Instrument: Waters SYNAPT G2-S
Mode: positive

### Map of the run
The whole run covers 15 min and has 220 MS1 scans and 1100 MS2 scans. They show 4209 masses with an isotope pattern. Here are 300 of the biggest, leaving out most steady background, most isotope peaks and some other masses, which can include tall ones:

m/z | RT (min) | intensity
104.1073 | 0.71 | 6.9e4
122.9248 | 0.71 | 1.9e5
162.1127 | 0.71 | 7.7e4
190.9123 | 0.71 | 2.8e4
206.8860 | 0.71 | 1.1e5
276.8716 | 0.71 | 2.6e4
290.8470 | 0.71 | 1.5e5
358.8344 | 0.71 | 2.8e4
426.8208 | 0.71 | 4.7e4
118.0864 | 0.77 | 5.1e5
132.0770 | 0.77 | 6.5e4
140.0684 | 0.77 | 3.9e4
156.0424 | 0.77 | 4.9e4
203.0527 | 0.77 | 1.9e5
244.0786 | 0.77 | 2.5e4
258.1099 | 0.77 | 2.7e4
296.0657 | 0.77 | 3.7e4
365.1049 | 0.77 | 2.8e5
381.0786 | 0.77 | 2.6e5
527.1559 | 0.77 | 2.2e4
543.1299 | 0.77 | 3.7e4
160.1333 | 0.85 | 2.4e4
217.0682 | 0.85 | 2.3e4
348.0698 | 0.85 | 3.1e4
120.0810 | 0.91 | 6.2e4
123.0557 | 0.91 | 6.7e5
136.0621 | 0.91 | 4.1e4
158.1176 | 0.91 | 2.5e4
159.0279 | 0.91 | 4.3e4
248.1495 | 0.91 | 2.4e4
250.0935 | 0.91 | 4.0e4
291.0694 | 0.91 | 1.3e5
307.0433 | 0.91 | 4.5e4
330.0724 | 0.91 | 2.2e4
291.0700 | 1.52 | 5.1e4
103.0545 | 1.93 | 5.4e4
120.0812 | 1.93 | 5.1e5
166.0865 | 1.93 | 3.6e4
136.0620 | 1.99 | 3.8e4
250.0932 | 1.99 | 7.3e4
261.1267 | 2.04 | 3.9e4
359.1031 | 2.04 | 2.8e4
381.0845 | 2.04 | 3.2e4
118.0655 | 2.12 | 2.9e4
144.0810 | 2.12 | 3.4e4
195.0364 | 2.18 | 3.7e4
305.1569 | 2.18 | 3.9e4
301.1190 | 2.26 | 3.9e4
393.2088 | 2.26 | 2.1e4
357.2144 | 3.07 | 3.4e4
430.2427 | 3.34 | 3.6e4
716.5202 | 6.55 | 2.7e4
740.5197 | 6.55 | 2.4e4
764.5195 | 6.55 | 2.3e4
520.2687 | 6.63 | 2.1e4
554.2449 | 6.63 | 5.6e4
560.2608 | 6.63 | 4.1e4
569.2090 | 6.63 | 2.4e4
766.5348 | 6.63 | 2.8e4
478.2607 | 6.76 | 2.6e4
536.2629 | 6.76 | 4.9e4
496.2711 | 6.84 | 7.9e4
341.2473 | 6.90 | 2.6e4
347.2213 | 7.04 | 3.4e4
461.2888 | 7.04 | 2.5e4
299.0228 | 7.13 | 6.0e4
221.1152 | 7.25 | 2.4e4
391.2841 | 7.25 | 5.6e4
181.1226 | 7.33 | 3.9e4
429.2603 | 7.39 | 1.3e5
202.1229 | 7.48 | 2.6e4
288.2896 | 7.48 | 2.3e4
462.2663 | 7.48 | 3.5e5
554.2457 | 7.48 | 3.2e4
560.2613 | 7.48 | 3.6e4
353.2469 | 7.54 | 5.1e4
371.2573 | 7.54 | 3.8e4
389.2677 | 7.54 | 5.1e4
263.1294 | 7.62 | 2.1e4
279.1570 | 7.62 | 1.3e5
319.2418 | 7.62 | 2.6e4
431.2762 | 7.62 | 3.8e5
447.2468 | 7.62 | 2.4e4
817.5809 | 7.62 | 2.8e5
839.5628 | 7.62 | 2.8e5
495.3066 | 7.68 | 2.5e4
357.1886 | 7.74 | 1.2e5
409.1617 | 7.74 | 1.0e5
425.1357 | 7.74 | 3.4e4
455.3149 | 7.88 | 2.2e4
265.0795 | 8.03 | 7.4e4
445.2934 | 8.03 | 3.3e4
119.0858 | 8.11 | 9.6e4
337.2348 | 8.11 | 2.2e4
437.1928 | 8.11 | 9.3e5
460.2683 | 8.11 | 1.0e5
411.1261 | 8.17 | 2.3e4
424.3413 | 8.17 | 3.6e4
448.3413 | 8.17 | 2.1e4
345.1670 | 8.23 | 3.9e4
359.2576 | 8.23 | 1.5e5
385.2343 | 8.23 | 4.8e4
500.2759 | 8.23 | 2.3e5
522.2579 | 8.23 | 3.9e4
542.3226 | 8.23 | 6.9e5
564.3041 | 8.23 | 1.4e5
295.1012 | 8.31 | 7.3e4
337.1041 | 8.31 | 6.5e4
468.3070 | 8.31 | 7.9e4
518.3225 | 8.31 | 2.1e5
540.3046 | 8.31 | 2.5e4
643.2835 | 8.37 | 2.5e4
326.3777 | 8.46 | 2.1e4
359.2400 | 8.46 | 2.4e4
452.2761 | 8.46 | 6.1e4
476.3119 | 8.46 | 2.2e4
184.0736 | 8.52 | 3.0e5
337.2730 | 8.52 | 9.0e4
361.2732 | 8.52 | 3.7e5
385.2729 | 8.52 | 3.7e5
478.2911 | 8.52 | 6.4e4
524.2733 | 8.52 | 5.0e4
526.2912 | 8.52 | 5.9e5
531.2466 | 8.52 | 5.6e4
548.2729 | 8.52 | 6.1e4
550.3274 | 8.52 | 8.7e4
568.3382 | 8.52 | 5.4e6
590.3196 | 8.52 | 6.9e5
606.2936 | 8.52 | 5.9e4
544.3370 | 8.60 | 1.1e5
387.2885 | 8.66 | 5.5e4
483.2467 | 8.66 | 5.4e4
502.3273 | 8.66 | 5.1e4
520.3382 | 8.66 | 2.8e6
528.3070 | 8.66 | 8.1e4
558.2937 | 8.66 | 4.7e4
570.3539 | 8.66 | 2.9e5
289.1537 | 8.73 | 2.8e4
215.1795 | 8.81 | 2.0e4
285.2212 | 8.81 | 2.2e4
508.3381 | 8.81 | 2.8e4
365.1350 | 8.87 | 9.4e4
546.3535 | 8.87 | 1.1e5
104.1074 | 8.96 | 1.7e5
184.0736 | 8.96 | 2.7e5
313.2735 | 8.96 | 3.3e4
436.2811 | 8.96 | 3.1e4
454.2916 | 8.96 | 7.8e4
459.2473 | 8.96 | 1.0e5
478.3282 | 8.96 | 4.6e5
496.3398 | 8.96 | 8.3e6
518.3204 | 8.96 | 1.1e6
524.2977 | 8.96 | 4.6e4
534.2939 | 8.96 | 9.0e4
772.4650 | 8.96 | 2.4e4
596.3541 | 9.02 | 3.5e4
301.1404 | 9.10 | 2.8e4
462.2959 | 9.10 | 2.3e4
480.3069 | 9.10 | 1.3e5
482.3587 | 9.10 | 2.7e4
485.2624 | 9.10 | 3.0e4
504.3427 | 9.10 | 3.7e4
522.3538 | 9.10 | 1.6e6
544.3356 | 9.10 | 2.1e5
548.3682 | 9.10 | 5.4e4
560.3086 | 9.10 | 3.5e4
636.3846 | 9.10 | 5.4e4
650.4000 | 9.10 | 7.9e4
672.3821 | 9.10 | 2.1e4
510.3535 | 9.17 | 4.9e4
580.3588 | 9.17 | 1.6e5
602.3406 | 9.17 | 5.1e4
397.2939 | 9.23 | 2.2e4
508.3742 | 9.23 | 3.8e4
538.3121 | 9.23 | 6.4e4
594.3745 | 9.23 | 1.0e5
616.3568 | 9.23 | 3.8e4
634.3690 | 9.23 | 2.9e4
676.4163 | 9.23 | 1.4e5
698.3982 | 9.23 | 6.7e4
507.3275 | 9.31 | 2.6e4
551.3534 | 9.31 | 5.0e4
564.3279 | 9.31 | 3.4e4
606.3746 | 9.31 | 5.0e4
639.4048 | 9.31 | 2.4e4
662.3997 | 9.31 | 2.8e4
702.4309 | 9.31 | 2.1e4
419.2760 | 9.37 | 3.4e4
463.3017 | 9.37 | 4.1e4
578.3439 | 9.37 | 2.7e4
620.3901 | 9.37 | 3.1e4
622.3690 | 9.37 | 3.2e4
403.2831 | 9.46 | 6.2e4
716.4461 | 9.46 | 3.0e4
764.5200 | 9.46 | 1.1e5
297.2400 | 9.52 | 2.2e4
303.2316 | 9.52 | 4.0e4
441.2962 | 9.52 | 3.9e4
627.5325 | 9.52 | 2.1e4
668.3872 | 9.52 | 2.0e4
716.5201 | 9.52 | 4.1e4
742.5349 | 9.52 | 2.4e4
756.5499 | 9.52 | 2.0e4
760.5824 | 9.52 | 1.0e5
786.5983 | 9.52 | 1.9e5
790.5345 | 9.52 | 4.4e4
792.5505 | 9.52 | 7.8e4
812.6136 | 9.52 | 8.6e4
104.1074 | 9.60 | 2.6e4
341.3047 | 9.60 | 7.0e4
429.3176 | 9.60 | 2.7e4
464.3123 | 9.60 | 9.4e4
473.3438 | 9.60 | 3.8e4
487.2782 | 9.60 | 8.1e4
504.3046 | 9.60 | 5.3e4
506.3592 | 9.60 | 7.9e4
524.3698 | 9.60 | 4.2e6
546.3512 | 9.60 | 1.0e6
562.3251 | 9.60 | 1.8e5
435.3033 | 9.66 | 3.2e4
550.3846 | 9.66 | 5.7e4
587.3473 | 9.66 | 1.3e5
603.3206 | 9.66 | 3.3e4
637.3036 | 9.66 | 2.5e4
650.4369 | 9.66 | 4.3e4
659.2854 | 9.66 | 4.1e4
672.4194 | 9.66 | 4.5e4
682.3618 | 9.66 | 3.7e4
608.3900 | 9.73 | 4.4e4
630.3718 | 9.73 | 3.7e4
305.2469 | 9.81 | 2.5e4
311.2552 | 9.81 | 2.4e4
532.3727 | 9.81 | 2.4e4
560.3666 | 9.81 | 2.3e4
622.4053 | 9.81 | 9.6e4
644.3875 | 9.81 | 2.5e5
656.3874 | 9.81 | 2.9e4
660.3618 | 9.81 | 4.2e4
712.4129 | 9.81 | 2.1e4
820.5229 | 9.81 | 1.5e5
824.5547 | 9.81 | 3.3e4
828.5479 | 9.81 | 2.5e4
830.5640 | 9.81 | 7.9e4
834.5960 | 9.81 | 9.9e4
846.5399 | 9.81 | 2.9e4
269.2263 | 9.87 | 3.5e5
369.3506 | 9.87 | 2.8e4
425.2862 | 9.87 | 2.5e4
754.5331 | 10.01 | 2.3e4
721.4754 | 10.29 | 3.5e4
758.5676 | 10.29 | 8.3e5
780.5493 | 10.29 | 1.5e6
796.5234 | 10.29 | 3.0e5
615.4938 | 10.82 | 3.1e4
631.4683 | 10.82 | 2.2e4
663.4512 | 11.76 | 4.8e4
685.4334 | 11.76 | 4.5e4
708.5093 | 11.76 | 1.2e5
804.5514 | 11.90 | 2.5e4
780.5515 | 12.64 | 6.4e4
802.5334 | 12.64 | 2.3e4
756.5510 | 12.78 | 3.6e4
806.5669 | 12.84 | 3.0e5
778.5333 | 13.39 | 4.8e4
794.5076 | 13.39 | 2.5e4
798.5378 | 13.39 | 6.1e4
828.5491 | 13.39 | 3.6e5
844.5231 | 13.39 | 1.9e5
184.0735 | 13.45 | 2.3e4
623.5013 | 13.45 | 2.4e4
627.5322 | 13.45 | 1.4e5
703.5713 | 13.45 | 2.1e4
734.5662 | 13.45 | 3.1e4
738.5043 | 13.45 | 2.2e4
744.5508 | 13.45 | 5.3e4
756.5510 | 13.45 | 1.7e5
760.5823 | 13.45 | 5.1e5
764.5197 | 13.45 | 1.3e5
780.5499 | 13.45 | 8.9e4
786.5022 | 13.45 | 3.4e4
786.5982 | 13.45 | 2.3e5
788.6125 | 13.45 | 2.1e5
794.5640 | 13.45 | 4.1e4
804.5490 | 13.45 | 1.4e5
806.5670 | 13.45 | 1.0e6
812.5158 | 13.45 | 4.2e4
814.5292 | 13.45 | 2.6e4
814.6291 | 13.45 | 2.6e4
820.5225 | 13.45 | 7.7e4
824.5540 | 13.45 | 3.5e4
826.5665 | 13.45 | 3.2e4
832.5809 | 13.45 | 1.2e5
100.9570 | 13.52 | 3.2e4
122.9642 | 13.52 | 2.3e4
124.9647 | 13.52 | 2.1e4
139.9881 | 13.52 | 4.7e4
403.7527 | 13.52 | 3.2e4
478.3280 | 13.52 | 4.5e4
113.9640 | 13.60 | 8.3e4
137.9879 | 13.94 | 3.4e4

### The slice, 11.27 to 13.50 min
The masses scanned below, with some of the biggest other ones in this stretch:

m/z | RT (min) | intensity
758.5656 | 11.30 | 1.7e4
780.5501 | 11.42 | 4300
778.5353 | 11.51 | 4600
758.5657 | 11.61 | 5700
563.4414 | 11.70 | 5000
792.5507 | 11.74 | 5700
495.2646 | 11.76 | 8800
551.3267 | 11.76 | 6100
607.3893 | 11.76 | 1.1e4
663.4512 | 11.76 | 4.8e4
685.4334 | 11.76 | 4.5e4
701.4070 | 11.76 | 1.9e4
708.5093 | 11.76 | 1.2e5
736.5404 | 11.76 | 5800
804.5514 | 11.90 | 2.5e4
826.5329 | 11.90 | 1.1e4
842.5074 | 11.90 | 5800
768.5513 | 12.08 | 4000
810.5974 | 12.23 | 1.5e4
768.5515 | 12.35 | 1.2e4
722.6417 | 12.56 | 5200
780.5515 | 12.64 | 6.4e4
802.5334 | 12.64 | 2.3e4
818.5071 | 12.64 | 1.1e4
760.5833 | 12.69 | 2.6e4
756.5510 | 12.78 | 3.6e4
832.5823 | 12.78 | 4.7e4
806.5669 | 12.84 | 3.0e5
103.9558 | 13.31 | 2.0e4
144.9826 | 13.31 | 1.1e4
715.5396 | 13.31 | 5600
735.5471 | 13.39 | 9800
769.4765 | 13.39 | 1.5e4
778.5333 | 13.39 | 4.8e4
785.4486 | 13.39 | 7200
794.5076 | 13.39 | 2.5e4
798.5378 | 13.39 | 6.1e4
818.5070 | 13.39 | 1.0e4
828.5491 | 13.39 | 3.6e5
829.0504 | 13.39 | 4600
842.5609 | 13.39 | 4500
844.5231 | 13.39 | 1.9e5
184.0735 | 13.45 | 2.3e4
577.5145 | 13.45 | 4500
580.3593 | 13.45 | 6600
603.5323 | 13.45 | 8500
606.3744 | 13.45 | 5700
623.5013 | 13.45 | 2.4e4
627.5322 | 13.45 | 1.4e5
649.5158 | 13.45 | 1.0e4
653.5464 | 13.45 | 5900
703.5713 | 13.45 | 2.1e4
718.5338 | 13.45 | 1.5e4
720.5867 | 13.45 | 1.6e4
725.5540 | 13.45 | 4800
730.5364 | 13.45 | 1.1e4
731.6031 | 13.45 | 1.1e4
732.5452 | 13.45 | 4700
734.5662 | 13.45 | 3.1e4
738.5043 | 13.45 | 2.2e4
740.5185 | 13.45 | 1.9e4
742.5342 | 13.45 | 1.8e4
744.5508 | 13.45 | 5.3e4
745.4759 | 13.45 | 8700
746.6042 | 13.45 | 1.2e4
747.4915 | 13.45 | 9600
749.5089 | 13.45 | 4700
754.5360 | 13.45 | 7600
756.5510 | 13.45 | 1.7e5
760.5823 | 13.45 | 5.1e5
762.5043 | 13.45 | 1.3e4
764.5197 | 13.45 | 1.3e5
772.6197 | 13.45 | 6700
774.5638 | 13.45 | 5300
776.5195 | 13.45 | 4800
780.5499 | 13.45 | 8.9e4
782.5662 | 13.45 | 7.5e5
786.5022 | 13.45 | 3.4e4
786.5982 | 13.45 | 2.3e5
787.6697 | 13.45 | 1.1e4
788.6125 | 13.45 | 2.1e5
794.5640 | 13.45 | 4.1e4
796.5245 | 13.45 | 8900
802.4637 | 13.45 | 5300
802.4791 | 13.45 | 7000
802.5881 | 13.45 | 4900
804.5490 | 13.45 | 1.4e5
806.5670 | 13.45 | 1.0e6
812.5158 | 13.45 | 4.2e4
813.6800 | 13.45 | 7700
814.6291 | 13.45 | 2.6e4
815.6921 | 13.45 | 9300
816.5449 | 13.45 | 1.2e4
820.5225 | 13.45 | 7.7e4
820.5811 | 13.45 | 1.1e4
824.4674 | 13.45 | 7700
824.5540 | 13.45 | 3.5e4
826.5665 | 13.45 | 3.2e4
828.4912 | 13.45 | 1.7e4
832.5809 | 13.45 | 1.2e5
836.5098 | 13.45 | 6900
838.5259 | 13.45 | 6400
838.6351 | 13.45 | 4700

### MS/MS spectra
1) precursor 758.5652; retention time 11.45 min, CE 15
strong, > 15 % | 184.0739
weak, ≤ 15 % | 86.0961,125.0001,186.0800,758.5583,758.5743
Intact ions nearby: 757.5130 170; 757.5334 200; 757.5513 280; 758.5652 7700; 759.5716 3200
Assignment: [M+H]+ of PC 34:2, C42H80NO8P (rule-based lipid annotation).
Peak assignments:
- 86.0961 C5H12N+
- 125.0001 C2H6O4P+
- 184.0739 C5H15NO4P+
- 758.5743 C42H81NO8P+ (precursor)

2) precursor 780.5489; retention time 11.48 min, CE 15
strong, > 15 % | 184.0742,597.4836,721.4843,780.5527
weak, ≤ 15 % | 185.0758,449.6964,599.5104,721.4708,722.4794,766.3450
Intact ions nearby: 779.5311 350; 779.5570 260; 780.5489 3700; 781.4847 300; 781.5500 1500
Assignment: The ion is C42H80NNaO8P+. Confidence 0.98. Likely class: Glycerophospholipids. This ion alone may not settle the call.

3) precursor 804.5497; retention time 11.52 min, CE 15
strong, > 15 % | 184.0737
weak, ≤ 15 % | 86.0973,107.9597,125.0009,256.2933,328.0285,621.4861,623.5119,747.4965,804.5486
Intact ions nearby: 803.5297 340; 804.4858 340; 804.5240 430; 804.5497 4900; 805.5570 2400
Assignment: phosphatidylcholine; PC 38:7; C46H78NO8P; [M+H]+.
Peak assignments:
- 86.0973 C5H12N+
- 125.0009 C2H6O4P+
- 184.0737 C5H15NO4P+
- 804.5486 C46H79NO8P+ (precursor)

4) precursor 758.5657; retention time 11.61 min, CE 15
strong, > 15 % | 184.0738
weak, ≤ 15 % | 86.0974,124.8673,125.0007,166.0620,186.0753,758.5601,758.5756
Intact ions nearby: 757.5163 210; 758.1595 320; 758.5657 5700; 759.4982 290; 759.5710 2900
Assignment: Lipid: PC 34:2 (C42H80NO8P, [M+H]+).
Peak assignments:
- 86.0974 C5H12N+
- 125.0007 C2H6O4P+
- 184.0738 C5H15NO4P+
- 758.5756 C42H81NO8P+ (precursor)

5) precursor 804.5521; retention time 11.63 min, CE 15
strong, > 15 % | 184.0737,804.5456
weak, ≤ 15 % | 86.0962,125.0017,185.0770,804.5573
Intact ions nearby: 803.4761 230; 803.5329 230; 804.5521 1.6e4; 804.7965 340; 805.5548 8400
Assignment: Level 3: PC 38:7 | C46H78NO8P | [M+H]+. Only the total of carbons and double bonds is known.
Peak assignments:
- 86.0962 C5H12N+
- 184.0737 C5H15NO4P+
- 804.5573 C46H79NO8P+ (precursor)

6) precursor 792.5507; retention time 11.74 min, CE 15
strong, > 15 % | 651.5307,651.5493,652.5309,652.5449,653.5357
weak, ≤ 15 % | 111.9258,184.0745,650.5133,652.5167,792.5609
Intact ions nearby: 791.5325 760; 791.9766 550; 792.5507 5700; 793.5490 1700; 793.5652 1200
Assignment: The ion is C45H79NO8P+. Confidence 0.94. Likely class: Glycerophospholipids.
Peak assignments:
- 184.0745 C5H15NO4P+
- 651.5493 C40H76O4P+
- 652.5449 C39H75NO4P+
- 792.5609 C45H79NO8P+ (precursor)

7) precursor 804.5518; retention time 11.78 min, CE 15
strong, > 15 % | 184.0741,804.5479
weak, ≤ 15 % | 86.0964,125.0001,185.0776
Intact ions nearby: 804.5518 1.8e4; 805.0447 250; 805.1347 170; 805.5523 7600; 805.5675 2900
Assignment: phosphatidylcholine; PC 38:7; C46H78NO8P; [M+H]+. Sum composition; the individual chains are not resolved.
Peak assignments:
- 86.0964 C5H12N+
- 125.0001 C2H6O4P+
- 184.0741 C5H15NO4P+
- 804.5479 C46H79NO8P+ (precursor)

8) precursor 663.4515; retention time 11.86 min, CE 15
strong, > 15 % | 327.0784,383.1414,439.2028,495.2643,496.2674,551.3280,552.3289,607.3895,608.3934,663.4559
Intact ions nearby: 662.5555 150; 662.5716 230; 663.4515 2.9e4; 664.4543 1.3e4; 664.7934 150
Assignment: Neutral formula C42H63O4P ([M+H]+); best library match Tris(2,4-di-tert-butylphenyl)phosphate, SMILES CC(C)(C)c1ccc(OP(=O)(Oc2ccc(C(C)(C)C)cc2C(C)(C)C)Oc2ccc(C(C)(C)C)cc2C(C)(C)C)c(C(C)(C)C)c1. Regioisomers cannot be ruled out by MS2. (Organic acids and derivatives > Organic phosphoric acids and derivatives).
Peak assignments:
- 327.0784 C18H16O4P+
- 383.1414 C22H24O4P+
- 439.2028 C26H32O4P+
- 551.3280 C34H48O4P+
- 663.4559 C42H64O4P+ (precursor)

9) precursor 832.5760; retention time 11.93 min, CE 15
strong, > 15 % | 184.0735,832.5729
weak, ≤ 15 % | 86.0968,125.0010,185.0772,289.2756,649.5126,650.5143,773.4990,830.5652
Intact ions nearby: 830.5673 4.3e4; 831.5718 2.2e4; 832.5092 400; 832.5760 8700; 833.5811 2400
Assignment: The ion is C46H84NNaO8P+. Confidence 0.92. Likely class: Glycerophospholipids. This ion alone may not settle the call.
Peak assignments:
- 86.0968 C5H12N+

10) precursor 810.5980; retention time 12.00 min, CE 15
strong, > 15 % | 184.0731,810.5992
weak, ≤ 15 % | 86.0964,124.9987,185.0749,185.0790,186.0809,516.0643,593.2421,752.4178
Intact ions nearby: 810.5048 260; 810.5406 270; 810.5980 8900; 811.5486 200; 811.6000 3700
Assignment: phosphatidylcholine; PC 38:4; C46H84NO8P; [M+H]+. Sum composition; the individual chains are not resolved.
Peak assignments:
- 86.0964 C5H12N+
- 184.0731 C5H15NO4P+
- 810.5992 C46H85NO8P+ (precursor)

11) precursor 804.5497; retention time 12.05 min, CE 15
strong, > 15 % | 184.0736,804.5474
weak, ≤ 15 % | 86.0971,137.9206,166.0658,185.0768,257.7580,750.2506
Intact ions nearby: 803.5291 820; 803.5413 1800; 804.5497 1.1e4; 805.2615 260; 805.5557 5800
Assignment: PC 38:7, C46H78NO8P, [M+H]+; phosphatidylcholine by its class-specific fragments.
Peak assignments:
- 86.0971 C5H12N+
- 184.0736 C5H15NO4P+
- 804.5474 C46H79NO8P+ (precursor)

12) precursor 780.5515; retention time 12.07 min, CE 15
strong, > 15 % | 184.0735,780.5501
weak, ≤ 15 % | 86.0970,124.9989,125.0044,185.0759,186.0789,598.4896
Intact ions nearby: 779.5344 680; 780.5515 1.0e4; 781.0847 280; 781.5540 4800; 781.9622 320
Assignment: Lipid: PC 36:5 (C44H78NO8P, [M+H]+). Only the total of carbons and double bonds is known.
Peak assignments:
- 86.0970 C5H12N+
- 184.0735 C5H15NO4P+
- 780.5501 C44H79NO8P+ (precursor)

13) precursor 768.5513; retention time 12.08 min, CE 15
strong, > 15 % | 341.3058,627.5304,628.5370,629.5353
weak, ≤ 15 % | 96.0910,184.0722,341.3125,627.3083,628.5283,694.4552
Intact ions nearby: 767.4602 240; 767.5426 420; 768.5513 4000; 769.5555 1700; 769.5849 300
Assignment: The ion is C43H79NO8P+. Confidence 0.97. Likely class: Glycerophospholipids.
Peak assignments:
- 341.3058 C21H41O3+

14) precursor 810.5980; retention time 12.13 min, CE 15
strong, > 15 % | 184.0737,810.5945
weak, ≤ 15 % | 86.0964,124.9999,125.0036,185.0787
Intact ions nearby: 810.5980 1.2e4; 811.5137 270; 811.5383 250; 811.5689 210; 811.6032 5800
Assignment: [M+H]+ of PC 38:4, C46H84NO8P (rule-based lipid annotation).
Peak assignments:
- 86.0964 C5H12N+
- 124.9999 C2H6O4P+
- 184.0737 C5H15NO4P+
- 810.5945 C46H85NO8P+ (precursor)

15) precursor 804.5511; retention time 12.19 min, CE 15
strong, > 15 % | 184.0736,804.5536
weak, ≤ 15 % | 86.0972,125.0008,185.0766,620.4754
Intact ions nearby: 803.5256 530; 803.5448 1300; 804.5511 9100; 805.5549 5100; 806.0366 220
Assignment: Fragments are those of a phosphatidylcholine. Mass fits PC 38:7, C46H78NO8P, as [M+H]+.
Peak assignments:
- 86.0972 C5H12N+
- 125.0008 C2H6O4P+
- 184.0736 C5H15NO4P+
- 804.5536 C46H79NO8P+ (precursor)

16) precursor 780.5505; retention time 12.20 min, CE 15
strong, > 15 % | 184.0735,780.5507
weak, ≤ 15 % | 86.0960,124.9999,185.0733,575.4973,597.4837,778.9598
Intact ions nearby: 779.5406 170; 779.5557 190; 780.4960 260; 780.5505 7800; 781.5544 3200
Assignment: Level 3: PC 36:5 | C44H78NO8P | [M+H]+.
Peak assignments:
- 86.0960 C5H12N+
- 124.9999 C2H6O4P+
- 184.0735 C5H15NO4P+
- 780.5507 C44H79NO8P+ (precursor)

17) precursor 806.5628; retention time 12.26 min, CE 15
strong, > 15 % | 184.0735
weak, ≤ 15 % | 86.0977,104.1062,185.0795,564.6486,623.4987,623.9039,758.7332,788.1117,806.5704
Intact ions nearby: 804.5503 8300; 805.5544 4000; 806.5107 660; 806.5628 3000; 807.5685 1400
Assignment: [M+H]+ of PC 38:6, C46H80NO8P (rule-based lipid annotation).
Peak assignments:
- 86.0977 C5H12N+
- 184.0735 C5H15NO4P+
- 806.5704 C46H81NO8P+ (precursor)

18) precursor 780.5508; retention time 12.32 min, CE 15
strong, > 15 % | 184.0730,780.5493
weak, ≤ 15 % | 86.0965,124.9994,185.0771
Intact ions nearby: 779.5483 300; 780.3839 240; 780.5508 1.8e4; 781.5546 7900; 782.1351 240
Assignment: Fragments are those of a phosphatidylcholine. Mass fits PC 36:5, C44H78NO8P, as [M+H]+. Sum composition; the individual chains are not resolved.
Peak assignments:
- 86.0965 C5H12N+
- 124.9994 C2H6O4P+
- 184.0730 C5H15NO4P+
- 780.5493 C44H79NO8P+ (precursor)

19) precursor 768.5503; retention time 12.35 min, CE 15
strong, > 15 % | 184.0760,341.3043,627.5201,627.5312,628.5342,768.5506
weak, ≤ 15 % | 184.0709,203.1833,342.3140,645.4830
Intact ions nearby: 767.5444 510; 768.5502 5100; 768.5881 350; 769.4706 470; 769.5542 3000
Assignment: The ion is C43H79NO8P+. Confidence 0.96. Likely class: Glycerophospholipids.
Peak assignments:
- 184.0760 C12H10NO+
- 768.5506 C43H79NO8P+ (precursor)

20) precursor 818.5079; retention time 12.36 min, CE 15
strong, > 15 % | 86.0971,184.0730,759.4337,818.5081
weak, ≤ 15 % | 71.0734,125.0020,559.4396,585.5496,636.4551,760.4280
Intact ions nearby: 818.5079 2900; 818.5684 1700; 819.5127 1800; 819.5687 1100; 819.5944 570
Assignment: This mass peaks at the same time as that of scan 12, and together they fit one molecule, C44H78NO8P, as [M+H]+ there and [M+K]+ here. [M+K]+ of PC 36:5, C44H78NO8P. This ion alone may not settle the call. Confidence 0.91.
Peak assignments:
- 86.0971 C5H12N+
- 184.0730 C5H15NO4P+
- 818.5081 C44H78KNO8P+ (precursor)

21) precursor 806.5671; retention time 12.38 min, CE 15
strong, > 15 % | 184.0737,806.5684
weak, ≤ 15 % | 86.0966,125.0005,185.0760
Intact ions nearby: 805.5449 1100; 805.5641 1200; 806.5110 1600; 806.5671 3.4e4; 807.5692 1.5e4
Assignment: phosphatidylcholine; PC 38:6; C46H80NO8P; [M+H]+. Only the total of carbons and double bonds is known.
Peak assignments:
- 86.0966 C5H12N+
- 125.0005 C2H6O4P+
- 184.0737 C5H15NO4P+
- 806.5684 C46H81NO8P+ (precursor)

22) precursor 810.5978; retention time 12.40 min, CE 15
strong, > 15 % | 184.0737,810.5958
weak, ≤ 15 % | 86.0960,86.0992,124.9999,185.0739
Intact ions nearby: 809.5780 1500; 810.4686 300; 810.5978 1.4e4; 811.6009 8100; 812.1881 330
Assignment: Level 3: PC 38:4 | C46H84NO8P | [M+H]+. Only the total of carbons and double bonds is known.
Peak assignments:
- 86.0960 C5H12N+
- 124.9999 C2H6O4P+
- 184.0737 C5H15NO4P+
- 810.5958 C46H85NO8P+ (precursor)

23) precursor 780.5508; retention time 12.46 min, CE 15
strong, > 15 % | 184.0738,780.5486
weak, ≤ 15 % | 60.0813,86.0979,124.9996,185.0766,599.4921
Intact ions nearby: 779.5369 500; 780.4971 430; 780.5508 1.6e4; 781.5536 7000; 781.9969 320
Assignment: Fragments are those of a phosphatidylcholine. Mass fits PC 36:5, C44H78NO8P, as [M+H]+. Sum composition; the individual chains are not resolved.
Peak assignments:
- 124.9996 C2H6O4P+
- 184.0738 C5H15NO4P+
- 780.5486 C44H79NO8P+ (precursor)

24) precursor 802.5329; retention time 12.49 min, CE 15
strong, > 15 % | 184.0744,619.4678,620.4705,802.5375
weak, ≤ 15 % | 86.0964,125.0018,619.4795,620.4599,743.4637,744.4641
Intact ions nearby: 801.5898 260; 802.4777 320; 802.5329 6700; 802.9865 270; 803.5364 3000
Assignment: This mass peaks at the same time as that of scan 12, and together they fit one molecule, C44H78NO8P, as [M+H]+ there and [M+Na]+ here. So this ion is probably C44H78NNaO8P+.
Peak assignments:
- 86.0964 C5H12N+
- 743.4637 C41H69NaO8P+
- 802.5375 C44H78NNaO8P+ (precursor)

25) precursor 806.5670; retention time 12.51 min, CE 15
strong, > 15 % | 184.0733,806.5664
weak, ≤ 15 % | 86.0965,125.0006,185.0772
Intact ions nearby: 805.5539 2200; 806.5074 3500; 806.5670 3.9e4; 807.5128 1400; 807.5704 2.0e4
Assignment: [M+H]+ of PC 38:6, C46H80NO8P (rule-based lipid annotation).
Peak assignments:
- 86.0965 C5H12N+
- 125.0006 C2H6O4P+
- 184.0733 C5H15NO4P+
- 806.5664 C46H81NO8P+ (precursor)

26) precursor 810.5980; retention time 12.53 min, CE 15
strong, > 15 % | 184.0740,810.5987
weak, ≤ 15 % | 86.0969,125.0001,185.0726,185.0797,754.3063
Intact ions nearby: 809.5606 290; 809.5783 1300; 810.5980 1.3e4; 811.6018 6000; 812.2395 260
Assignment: PC 38:4, C46H84NO8P, [M+H]+; phosphatidylcholine by its class-specific fragments. Sum composition; the individual chains are not resolved.
Peak assignments:
- 86.0969 C5H12N+
- 125.0001 C2H6O4P+
- 184.0740 C5H15NO4P+
- 810.5987 C46H85NO8P+ (precursor)

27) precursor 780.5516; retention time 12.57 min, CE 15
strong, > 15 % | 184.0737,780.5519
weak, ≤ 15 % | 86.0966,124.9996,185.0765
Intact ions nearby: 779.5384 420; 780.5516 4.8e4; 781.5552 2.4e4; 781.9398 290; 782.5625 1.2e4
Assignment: Level 3: PC 36:5 | C44H78NO8P | [M+H]+. Only the total of carbons and double bonds is known.
Peak assignments:
- 86.0966 C5H12N+
- 124.9996 C2H6O4P+
- 184.0737 C5H15NO4P+
- 780.5519 C44H79NO8P+ (precursor)

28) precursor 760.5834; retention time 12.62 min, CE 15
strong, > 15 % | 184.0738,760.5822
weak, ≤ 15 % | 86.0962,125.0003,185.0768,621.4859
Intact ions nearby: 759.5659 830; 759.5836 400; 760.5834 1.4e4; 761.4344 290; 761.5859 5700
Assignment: PC 34:1, C42H82NO8P, [M+H]+; phosphatidylcholine by its class-specific fragments.
Peak assignments:
- 86.0962 C5H12N+
- 125.0003 C2H6O4P+
- 184.0738 C5H15NO4P+
- 760.5822 C42H83NO8P+ (precursor)

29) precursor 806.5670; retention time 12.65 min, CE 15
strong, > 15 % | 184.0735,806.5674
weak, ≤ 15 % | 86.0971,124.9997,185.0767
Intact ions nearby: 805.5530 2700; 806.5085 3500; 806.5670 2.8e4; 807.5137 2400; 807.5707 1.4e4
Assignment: phosphatidylcholine; PC 38:6; C46H80NO8P; [M+H]+. Sum composition; the individual chains are not resolved.
Peak assignments:
- 86.0971 C5H12N+
- 124.9997 C2H6O4P+
- 184.0735 C5H15NO4P+
- 806.5674 C46H81NO8P+ (precursor)

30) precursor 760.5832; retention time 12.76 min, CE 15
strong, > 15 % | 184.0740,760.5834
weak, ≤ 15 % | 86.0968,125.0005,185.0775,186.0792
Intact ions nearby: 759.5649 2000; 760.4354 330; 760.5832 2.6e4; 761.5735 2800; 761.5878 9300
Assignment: Fragments are those of a phosphatidylcholine. Mass fits PC 34:1, C42H82NO8P, as [M+H]+. Only the total of carbons and double bonds is known.
Peak assignments:
- 86.0968 C5H12N+
- 125.0005 C2H6O4P+
- 184.0740 C5H15NO4P+
- 760.5834 C42H83NO8P+ (precursor)

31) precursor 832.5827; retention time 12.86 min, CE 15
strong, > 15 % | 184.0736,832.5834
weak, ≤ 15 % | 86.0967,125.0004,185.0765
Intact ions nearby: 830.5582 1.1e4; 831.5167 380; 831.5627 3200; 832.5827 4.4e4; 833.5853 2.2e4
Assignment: Lipid: PC 40:7 (C48H82NO8P, [M+H]+). Sum composition; the individual chains are not resolved.
Peak assignments:
- 86.0967 C5H12N+
- 125.0004 C2H6O4P+
- 184.0736 C5H15NO4P+
- 832.5834 C48H83NO8P+ (precursor)

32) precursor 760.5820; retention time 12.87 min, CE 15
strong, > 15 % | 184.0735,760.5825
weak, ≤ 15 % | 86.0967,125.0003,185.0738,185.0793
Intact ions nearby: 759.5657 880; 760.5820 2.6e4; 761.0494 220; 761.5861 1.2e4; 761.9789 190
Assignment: Level 3: PC 34:1 | C42H82NO8P | [M+H]+.
Peak assignments:
- 86.0967 C5H12N+
- 125.0003 C2H6O4P+
- 184.0735 C5H15NO4P+
- 760.5825 C42H83NO8P+ (precursor)

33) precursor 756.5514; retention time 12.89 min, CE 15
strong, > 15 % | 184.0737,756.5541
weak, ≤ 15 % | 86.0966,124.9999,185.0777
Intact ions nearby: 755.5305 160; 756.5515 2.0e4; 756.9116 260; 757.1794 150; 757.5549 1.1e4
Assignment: Level 3: PC 34:3 | C42H78NO8P | [M+H]+.
Peak assignments:
- 86.0966 C5H12N+
- 124.9999 C2H6O4P+
- 184.0737 C5H15NO4P+
- 756.5541 C42H79NO8P+ (precursor)

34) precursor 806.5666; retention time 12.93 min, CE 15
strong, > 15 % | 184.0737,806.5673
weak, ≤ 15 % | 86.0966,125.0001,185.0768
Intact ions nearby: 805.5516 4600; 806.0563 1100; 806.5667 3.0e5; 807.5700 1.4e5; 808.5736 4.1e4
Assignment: [M+H]+ of PC 38:6, C46H80NO8P. Confidence 0.97.
Peak assignments:
- 86.0966 C5H12N+
- 125.0001 C2H6O4P+
- 184.0737 C5H15NO4P+
- 806.5673 C46H81NO8P+ (precursor)

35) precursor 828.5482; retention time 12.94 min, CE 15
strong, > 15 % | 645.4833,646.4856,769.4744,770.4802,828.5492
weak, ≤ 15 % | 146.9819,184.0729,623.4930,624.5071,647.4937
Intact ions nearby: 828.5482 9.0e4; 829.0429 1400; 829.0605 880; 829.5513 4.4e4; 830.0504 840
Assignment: The ion is C46H80NNaO8P+. Confidence 0.98. Likely class: Glycerophospholipids.
Peak assignments:
- 146.9819 C2H5NaO4P+
- 828.5492 C46H80NNaO8P+ (precursor)

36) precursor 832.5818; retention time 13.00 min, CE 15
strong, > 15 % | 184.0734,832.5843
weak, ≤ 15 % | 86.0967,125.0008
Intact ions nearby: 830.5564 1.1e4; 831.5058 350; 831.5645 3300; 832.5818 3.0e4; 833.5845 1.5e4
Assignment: Fragments are those of a phosphatidylcholine. Mass fits PC 40:7, C48H82NO8P, as [M+H]+. Only the total of carbons and double bonds is known.
Peak assignments:
- 86.0967 C5H12N+
- 125.0008 C2H6O4P+
- 184.0734 C5H15NO4P+
- 832.5843 C48H83NO8P+ (precursor)

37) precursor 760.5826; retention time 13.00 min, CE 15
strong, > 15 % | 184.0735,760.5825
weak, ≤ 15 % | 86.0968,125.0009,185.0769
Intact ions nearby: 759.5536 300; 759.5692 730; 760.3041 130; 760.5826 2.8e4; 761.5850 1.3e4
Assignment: Fragments are those of a phosphatidylcholine. Mass fits PC 34:1, C42H82NO8P, as [M+H]+. Sum composition; the individual chains are not resolved.
Peak assignments:
- 86.0968 C5H12N+
- 125.0009 C2H6O4P+
- 184.0735 C5H15NO4P+
- 760.5825 C42H83NO8P+ (precursor)

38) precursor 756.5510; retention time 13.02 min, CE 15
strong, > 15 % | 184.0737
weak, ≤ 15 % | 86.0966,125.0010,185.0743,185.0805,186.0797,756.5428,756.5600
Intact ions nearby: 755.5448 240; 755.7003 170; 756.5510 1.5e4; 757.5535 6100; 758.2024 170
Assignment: Level 3: PC 34:3 | C42H78NO8P | [M+H]+. Only the total of carbons and double bonds is known.
Peak assignments:
- 86.0966 C5H12N+
- 125.0010 C2H6O4P+
- 184.0737 C5H15NO4P+
- 185.0805 C9H13O4+
- 756.5600 C42H79NO8P+ (precursor)

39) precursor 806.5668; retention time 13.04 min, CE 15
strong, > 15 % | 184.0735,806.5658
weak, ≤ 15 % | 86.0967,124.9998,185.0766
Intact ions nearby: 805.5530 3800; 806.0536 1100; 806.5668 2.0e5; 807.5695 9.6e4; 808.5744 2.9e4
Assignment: [M+H]+ of PC 38:6, C46H80NO8P. Confidence 0.97.
Peak assignments:
- 86.0967 C5H12N+
- 124.9998 C2H6O4P+
- 184.0735 C5H15NO4P+
- 806.5658 C46H81NO8P+ (precursor)

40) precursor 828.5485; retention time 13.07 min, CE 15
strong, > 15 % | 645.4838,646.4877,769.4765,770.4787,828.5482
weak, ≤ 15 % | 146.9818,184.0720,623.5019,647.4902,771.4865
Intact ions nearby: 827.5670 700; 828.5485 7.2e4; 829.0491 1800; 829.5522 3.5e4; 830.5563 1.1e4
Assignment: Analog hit: PC 36:5 | [M+Na]+ | delta +26.0157 | +C2H2. 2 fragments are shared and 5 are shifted. That gives C46H80NO8P ([M+Na]+). The scaffold is a hypothesis.
Peak assignments:
- 146.9818 C2H5NaO4P+
- 769.4765 C43H71NaO8P+
- 828.5482 C46H80NNaO8P+ (precursor)

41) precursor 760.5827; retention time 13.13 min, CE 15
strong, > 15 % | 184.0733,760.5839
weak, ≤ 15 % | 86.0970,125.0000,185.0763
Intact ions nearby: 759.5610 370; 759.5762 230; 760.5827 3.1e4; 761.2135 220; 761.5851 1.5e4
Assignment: Ion C42H83NO8P+, likely [M+H]+ of C42H82NO8P; structure open. Confidence 0.94. Likely class: Glycerophospholipids.
Peak assignments:
- 86.0970 C5H12N+
- 125.0000 C2H6O4P+
- 184.0733 C5H15NO4P+
- 760.5839 C42H83NO8P+ (precursor)

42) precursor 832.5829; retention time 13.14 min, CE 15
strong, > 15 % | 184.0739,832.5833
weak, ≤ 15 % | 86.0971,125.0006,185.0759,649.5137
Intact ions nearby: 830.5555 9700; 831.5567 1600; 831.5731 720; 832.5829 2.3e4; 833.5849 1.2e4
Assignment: Fragments are those of a phosphatidylcholine. Mass fits PC 40:7, C48H82NO8P, as [M+H]+.
Peak assignments:
- 86.0971 C5H12N+
- 125.0006 C2H6O4P+
- 184.0739 C5H15NO4P+
- 832.5833 C48H83NO8P+ (precursor)

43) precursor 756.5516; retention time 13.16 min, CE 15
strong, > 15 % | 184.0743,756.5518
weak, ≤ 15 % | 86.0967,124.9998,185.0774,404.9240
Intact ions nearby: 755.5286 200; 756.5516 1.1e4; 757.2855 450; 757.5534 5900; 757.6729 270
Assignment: Lipid: PC 34:3 (C42H78NO8P, [M+H]+).
Peak assignments:
- 86.0967 C5H12N+
- 124.9998 C2H6O4P+
- 184.0743 C5H15NO4P+
- 756.5518 C42H79NO8P+ (precursor)

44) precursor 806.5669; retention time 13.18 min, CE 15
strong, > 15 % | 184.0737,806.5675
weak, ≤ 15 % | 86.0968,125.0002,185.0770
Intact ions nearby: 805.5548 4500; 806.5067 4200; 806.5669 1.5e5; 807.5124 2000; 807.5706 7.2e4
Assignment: Level 3: PC 38:6 | C46H80NO8P | [M+H]+. Only the total of carbons and double bonds is known.
Peak assignments:
- 86.0968 C5H12N+
- 125.0002 C2H6O4P+
- 184.0737 C5H15NO4P+
- 806.5675 C46H81NO8P+ (precursor)

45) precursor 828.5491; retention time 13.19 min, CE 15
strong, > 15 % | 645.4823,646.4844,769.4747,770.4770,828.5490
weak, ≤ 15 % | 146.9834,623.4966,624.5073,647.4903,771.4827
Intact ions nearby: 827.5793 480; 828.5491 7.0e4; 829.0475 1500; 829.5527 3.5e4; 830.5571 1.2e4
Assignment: The ion is C46H80NNaO8P+. Confidence 0.98.

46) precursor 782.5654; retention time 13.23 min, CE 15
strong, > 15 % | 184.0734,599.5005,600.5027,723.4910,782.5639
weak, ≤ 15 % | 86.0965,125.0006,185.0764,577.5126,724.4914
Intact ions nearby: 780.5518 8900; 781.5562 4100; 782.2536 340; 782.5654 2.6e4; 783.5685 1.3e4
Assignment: This mass peaks at the same time as that of scan 32, and together they fit one molecule, C42H82NO8P, as [M+H]+ there and [M+Na]+ here. Level 3: C42H82NO8P | [M+Na]+ | PC 34:1 or isomer. (phosphatidylcholine).
Peak assignments:
- 86.0965 C5H12N+
- 782.5639 C42H82NNaO8P+ (precursor)

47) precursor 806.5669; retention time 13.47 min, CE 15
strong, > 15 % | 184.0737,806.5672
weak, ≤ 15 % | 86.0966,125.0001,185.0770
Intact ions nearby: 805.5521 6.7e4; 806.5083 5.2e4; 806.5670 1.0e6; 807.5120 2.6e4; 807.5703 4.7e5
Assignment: This mass peaks at the same time as that of scan 40, and together they fit one molecule, C46H80NO8P, as [M+Na]+ there and [M+H]+ here. [M+H]+ of PC 38:6, C46H80NO8P. Confidence 0.97.
Peak assignments:
- 86.0966 C5H12N+
- 125.0001 C2H6O4P+
- 184.0737 C5H15NO4P+
- 806.5672 C46H81NO8P+ (precursor)

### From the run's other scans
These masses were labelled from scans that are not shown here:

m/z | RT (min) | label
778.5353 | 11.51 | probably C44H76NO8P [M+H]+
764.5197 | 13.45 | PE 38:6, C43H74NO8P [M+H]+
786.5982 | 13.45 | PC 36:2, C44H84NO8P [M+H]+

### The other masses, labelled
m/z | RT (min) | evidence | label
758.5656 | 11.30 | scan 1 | PC 34:2, C42H80NO8P [M+H]+
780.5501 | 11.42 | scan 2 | probably C42H80NNaO8P+
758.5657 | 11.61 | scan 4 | PC 34:2, C42H80NO8P [M+H]+
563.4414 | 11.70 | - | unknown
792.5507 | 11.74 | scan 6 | C45H79NO8P+
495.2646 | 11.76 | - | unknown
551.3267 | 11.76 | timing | probably an in-source fragment of the molecule that gives 663.4512 (putatively Tris(2,4-di-tert-butylphenyl)phosphate), usually a lab contaminant
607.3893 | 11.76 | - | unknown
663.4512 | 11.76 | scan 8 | putatively Tris(2,4-di-tert-butylphenyl)phosphate, C42H63O4P [M+H]+, usually a lab contaminant
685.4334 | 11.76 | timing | probably [M+Na]+ of the molecule that gives 663.4512 (putatively Tris(2,4-di-tert-butylphenyl)phosphate), usually a lab contaminant
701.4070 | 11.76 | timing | probably [M+K]+ of the molecule that gives 663.4512 (putatively Tris(2,4-di-tert-butylphenyl)phosphate), usually a lab contaminant
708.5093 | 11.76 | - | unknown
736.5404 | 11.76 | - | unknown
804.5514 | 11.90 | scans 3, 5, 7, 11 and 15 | PC 38:7, C46H78NO8P [M+H]+
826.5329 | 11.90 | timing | probably [M+Na]+ of the molecule that gives 804.5514 (PC 38:7)
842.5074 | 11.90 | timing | probably [M+K]+ of the molecule that gives 804.5514 (PC 38:7)
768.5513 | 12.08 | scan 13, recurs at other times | C43H79NO8P+ (perhaps background, or a peak's tail)
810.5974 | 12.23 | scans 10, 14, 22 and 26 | PC 38:4, C46H84NO8P [M+H]+
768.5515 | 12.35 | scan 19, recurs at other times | C43H79NO8P+ (perhaps background, or a peak's tail)
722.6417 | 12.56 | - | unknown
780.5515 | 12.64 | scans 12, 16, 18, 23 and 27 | PC 36:5, C44H78NO8P [M+H]+
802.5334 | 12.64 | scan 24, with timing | probably [M+Na]+ of the molecule that gives 780.5515 (PC 36:5)
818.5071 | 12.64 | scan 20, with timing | probably [M+K]+ of the molecule that gives 780.5515 (PC 36:5)
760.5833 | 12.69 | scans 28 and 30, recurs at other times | PC 34:1, C42H82NO8P [M+H]+ (perhaps background, or a peak's tail)
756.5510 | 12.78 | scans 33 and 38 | PC 34:3, C42H78NO8P [M+H]+
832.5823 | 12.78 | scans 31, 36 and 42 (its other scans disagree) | PC 40:7, C48H82NO8P [M+H]+
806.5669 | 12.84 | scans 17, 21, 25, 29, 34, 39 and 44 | PC 38:6, C46H80NO8P [M+H]+
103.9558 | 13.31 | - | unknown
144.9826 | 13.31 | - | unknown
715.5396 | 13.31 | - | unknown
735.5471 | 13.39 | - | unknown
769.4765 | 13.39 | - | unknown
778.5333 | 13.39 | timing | probably [M+Na]+ of the molecule that gives 756.5510 (PC 34:3)
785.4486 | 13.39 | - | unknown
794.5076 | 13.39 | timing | probably [M+K]+ of the molecule that gives 756.5510 (PC 34:3)
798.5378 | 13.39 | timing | probably [M+K]+ of the molecule that gives 760.5823 (PC 34:1)
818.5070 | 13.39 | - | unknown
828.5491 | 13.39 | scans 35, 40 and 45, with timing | probably [M+Na]+ of the molecule that gives 806.5670 (PC 38:6)
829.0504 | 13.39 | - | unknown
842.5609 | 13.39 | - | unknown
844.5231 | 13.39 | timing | probably [M+K]+ of the molecule that gives 806.5670 (PC 38:6)
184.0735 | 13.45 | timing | probably an in-source fragment of the molecule that gives 806.5670 (PC 38:6)
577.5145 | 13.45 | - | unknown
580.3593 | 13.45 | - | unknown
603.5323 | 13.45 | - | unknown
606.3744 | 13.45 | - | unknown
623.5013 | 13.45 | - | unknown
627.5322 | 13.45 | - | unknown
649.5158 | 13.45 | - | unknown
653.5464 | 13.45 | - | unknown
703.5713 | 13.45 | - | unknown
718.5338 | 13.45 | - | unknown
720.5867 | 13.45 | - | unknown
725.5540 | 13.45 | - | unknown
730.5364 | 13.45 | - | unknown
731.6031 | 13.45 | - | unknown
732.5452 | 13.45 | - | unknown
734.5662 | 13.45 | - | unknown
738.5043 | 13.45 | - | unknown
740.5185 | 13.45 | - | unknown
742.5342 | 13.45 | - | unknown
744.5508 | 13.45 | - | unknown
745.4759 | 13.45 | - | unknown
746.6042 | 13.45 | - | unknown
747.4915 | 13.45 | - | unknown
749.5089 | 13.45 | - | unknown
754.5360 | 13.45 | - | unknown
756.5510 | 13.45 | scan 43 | PC 34:3, C42H78NO8P [M+H]+
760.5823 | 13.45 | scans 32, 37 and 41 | PC 34:1, C42H82NO8P [M+H]+
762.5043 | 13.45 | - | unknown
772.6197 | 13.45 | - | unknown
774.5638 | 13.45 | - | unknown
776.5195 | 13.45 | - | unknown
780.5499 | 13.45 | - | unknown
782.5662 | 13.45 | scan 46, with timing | probably [M+Na]+ of the molecule that gives 760.5823 (PC 34:1)
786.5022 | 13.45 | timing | probably [M+Na]+ of the molecule that gives 764.5197 (PE 38:6)
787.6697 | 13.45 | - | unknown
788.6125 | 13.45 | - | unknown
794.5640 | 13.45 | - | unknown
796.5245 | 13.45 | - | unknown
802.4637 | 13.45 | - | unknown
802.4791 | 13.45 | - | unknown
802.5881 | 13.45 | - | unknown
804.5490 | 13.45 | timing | probably [M+2Na-H]+ of the molecule that gives 760.5823 (PC 34:1)
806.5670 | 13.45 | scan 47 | PC 38:6, C46H80NO8P [M+H]+
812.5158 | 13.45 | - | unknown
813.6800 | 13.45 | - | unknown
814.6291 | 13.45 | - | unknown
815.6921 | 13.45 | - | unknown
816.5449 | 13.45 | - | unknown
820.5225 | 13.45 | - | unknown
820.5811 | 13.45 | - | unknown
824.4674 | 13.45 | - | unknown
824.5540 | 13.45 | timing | probably [M+K]+ of the molecule that gives 786.5982 (PC 36:2)
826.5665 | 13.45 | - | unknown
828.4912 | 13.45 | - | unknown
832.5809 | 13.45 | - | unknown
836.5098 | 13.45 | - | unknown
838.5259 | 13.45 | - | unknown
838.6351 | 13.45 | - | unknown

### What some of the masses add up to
- At 11.76 min, 4 masses probably come from one molecule, putatively Tris(2,4-di-tert-butylphenyl)phosphate (C42H63O4P), usually a lab contaminant: 663.4512 [M+H]+, 685.4334 [M+Na]+, 701.4070 [M+K]+ and 551.3267 fragment.
- At 11.90 min, 3 masses probably come from one molecule, PC 38:7 (C46H78NO8P): 804.5514 [M+H]+, 826.5329 [M+Na]+ and 842.5074 [M+K]+.
- At 12.64 min, 3 masses probably come from one molecule, PC 36:5 (C44H78NO8P): 780.5515 [M+H]+, 802.5334 [M+Na]+ and 818.5071 [M+K]+.
- At 13.45 min, 4 masses probably come from one molecule, PC 38:6 (C46H80NO8P): 806.5670 [M+H]+, 828.5491 [M+Na]+, 844.5231 [M+K]+ and 184.0735 fragment.
- At 13.45 min, 4 masses probably come from one molecule, PC 34:1 (C42H82NO8P): 760.5823 [M+H]+, 782.5662 [M+Na]+, 798.5378 [M+K]+ and 804.5490 [M+2Na-H]+.
- At 13.45 min, 3 masses probably come from one molecule, PC 34:3 (C42H78NO8P): 756.5510 [M+H]+, 778.5333 [M+Na]+ and 794.5076 [M+K]+.
- At 13.45 min, 2 masses probably come from one molecule, PC 36:2 (C44H84NO8P): 786.5982 [M+H]+ and 824.5540 [M+K]+.
- At 13.45 min, 2 masses probably come from one molecule, PE 38:6 (C43H74NO8P): 764.5197 [M+H]+ and 786.5022 [M+Na]+.